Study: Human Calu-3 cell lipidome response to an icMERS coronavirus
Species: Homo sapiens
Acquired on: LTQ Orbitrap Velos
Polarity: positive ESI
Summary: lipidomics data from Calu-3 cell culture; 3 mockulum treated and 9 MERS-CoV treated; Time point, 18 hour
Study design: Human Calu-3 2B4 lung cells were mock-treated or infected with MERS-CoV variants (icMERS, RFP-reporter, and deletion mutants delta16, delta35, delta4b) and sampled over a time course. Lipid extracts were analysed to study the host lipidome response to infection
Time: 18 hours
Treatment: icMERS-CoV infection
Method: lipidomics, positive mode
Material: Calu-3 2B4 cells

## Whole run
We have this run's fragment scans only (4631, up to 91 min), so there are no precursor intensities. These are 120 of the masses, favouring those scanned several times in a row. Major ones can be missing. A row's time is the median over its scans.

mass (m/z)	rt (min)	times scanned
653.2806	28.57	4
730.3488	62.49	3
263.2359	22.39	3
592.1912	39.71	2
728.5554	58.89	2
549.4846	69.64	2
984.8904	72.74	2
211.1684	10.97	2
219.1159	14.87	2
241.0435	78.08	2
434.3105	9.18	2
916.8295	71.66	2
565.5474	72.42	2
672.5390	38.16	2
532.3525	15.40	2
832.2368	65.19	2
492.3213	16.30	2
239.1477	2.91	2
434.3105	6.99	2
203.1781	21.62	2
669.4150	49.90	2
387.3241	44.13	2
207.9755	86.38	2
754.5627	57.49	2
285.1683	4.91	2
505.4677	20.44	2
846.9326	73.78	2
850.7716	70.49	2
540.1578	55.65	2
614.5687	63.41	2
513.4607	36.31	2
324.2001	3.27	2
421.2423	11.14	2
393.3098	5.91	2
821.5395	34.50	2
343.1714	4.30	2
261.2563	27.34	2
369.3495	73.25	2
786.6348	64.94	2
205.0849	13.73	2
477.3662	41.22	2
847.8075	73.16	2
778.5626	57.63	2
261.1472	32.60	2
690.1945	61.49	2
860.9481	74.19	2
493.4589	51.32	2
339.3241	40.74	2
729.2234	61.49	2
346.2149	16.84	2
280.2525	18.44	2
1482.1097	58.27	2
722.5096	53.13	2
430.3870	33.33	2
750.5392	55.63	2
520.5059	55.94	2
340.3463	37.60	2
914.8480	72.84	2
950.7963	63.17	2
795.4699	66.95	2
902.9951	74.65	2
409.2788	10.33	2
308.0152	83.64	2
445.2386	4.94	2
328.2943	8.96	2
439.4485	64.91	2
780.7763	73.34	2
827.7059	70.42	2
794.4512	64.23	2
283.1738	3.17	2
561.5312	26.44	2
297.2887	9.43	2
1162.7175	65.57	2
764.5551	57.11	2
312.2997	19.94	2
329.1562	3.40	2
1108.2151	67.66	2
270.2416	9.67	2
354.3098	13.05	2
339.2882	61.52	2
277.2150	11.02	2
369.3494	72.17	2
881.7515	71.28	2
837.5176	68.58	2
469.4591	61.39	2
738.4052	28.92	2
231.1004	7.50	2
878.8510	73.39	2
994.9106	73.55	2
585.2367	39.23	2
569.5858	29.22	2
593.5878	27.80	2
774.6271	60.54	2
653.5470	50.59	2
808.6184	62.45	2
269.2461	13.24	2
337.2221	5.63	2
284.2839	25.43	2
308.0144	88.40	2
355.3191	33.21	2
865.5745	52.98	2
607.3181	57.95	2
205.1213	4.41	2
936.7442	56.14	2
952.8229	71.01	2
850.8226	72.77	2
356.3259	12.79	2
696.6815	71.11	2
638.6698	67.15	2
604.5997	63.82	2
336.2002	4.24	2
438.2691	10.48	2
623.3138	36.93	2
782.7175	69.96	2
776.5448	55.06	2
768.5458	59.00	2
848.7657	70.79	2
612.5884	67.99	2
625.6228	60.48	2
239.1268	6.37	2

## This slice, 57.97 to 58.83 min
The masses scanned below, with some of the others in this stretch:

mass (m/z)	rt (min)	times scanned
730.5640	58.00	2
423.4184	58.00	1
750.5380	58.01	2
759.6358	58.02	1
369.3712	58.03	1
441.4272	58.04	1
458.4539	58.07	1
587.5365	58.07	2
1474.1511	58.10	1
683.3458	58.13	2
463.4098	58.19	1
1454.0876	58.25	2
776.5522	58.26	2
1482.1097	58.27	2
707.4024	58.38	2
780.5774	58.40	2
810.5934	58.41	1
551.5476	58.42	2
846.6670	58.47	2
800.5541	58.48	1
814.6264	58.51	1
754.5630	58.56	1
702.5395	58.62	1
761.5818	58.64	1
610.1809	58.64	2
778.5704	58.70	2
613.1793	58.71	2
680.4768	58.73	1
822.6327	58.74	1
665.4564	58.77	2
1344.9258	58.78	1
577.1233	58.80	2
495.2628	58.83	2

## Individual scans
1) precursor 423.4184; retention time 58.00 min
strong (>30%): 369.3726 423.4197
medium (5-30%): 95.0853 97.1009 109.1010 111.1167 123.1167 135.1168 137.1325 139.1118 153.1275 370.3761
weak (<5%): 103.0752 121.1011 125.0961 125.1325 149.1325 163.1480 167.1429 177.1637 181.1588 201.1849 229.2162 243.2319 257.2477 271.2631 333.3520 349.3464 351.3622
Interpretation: Tentative formulas, best first: C28H55O2+, score 0.73. Top candidate: [M+H]+ of C28H54O2. If C28H55O2+: assigned ions: 369.3726 C24H49O2+, 351.3622 C24H47O+, 167.1429 C11H19O+, 163.1480 C12H19+, 153.1275 C10H17O+, 149.1325 C11H17+, 139.1118 C9H15O+, 137.1325 C10H17+, 135.1168 C10H15+, 125.1325 C9H17+, 125.0961 C8H13O+, 123.1167 C9H15+, 121.1011 C9H13+, 111.1167 C8H15+, 109.1010 C8H13+, 103.0752 C5H11O2+, 97.1009 C7H13+, 95.0853 C7H11+.

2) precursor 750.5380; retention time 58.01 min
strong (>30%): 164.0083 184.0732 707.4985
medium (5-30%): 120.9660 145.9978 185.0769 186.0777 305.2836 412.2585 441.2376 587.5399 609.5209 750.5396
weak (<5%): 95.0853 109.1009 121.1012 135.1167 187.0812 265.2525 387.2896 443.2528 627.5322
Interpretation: Tentative composition C41H78NNaO7P+. This scan alone may not settle the call.
Fragment ions:
- 95.0853 C7H11+
- 145.9978 C2H6NNaO3P+
- 164.0083 C2H8NNaO4P+
- 305.2836 C21H37O+
- 387.2896 C25H39O3+
- 412.2585 C20H40NNaO4P+
- 441.2376 C21H39NaO6P+
- 443.2528 C21H41NaO6P+
- 587.5399 C39H71O3+
- 609.5209 C39H70NaO3+
- 707.4985 C39H73NaO7P+
- 750.5396 precursor

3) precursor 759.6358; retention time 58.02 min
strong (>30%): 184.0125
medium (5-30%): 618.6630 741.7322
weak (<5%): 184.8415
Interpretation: Tentatively the lipid PE-Cer 41:1;O2 (C43H87N2O6P, [M+H]+). This scan alone may not settle the call.

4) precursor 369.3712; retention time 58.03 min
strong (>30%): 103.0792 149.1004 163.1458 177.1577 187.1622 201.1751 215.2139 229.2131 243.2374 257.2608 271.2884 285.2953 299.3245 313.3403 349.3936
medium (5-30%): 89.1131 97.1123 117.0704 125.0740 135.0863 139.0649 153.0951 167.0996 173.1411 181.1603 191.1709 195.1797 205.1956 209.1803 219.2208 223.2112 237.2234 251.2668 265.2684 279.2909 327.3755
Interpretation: Tentative composition C24H49O2+. This scan alone may not settle the call. Some main peaks are unassigned, so the spectrum may be mixed.

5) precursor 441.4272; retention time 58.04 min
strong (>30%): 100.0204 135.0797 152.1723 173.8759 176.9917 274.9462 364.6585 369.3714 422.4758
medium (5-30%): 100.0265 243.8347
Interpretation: Tentative composition C28H57O3+. This ion alone may not settle the call.

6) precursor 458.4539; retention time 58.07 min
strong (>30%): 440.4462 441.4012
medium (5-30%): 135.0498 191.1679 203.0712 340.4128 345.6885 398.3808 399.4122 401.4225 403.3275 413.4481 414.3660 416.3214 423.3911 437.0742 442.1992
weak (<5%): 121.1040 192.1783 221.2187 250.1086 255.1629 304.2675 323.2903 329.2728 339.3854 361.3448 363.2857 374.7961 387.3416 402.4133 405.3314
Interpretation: Tentative composition C28H60NO3+. This scan alone may not settle the call.

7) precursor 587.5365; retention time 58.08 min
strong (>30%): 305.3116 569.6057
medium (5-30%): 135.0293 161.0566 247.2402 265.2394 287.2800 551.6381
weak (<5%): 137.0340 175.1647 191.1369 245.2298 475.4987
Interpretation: Tentative composition C39H71O3+. This scan alone may not settle the call. Some main peaks are unassigned, so the spectrum may be mixed.

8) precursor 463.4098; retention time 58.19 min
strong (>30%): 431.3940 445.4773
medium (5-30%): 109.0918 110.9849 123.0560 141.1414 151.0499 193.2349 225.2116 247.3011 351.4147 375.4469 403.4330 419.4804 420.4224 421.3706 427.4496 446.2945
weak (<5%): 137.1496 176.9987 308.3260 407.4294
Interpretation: Tentative composition C28H56NaO3+. This ion alone may not settle the call.

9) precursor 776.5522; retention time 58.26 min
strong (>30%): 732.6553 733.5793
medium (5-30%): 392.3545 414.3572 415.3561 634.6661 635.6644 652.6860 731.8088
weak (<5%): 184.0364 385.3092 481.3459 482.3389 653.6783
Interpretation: Tentative composition C45H79NO7P+. This scan alone may not settle the call. Some main peaks are unassigned, so the spectrum may be mixed.

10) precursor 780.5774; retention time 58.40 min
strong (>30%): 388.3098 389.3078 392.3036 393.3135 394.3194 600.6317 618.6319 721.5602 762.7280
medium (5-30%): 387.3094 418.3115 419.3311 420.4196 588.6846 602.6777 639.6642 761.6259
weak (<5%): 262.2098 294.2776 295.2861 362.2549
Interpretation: Tentative composition C45H81NO7P+. What was isolated is the M+2 isotope of that ion.

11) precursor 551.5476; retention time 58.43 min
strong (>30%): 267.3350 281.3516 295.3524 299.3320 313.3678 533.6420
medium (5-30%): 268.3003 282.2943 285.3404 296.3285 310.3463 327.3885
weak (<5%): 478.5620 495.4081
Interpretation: Ion formula C35H71N2O2+; adduct and structure open. This scan alone may not settle the call. Some main peaks are unassigned, so the spectrum may be mixed.

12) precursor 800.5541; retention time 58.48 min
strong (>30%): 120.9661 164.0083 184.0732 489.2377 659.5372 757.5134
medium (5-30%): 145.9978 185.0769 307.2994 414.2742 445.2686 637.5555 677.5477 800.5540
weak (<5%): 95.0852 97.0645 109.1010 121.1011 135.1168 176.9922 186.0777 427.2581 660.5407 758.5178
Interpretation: Tentative composition C45H80NNaO7P+. Class: Glycerophospholipids.
Fragment ions:
- 95.0852 C7H11+
- 121.1011 C9H13+
- 145.9978 C2H6NNaO3P+
- 164.0083 C2H8NNaO4P+
- 176.9922 C3H7NaO5P+
- 307.2994 C21H39O+
- 414.2742 C20H42NNaO4P+
- 445.2686 C21H43NaO6P+
- 489.2377 C25H39NaO6P+
- 637.5555 C43H73O3+
- 757.5134 C43H75NaO7P+
- 800.5540 precursor

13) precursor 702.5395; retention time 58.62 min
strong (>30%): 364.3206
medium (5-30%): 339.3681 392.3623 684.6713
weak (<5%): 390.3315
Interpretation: C39H77NO7P+; most likely C39H76NO7P as [M+H]+. No structure assigned. Class: Glycerophospholipids. This scan alone may not settle the call.
Fragment ions:
- 364.3206 C23H42NO2+

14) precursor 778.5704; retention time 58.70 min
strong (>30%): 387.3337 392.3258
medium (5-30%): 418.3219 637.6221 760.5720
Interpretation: Tentative composition C45H81NO7P+. This scan alone may not settle the call.

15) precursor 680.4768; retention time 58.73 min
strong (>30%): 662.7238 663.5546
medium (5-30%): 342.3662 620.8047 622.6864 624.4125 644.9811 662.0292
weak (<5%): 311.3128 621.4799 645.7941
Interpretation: Tentative composition C42H67NO4P+. This ion alone may not settle the call. Some main peaks are unassigned, so the spectrum may be mixed.

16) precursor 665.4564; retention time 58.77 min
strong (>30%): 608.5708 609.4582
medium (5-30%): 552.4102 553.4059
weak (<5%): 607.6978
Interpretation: Tentative composition C42H64O4P+. What was isolated is the M+2 isotope of that ion.

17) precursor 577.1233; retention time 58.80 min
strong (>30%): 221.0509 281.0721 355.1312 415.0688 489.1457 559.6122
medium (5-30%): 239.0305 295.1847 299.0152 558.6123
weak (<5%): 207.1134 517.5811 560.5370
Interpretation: Reads as siloxane background ion. This scan alone may not settle the call.

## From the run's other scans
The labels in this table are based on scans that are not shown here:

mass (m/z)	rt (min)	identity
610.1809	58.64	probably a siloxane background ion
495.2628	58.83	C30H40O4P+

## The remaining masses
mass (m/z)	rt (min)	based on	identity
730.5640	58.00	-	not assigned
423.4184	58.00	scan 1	not assigned
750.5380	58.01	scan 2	tentatively C41H78NNaO7P+
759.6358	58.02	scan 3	tentatively PE-Cer 41:1;O2, C43H87N2O6P [M+H]+
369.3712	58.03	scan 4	tentatively C24H49O2+ (the spectrum may be mixed)
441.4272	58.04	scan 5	tentatively C28H57O3+
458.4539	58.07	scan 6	tentatively C28H60NO3+
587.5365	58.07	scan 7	tentatively C39H71O3+ (the spectrum may be mixed)
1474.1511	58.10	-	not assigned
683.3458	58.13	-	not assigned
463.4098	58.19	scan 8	tentatively C28H56NaO3+
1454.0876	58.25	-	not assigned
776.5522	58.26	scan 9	tentatively C45H79NO7P+ (the spectrum may be mixed)
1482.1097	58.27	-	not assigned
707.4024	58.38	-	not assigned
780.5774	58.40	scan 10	perhaps an isotope peak of C45H81NO7P+
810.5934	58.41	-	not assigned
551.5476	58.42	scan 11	probably C35H71N2O2+ (the spectrum may be mixed)
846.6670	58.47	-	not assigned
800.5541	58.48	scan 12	tentatively C45H80NNaO7P+
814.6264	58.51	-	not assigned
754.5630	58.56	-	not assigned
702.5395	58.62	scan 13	probably C39H76NO7P [M+H]+
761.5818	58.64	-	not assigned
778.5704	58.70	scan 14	tentatively C45H81NO7P+
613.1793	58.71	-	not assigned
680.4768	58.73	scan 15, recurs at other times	tentatively C42H67NO4P+ (the spectrum may be mixed) (perhaps background, or a peak's tail)
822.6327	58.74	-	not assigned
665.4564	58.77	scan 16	perhaps an isotope peak of C42H64O4P+
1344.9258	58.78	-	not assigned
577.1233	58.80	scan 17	probably a siloxane background ion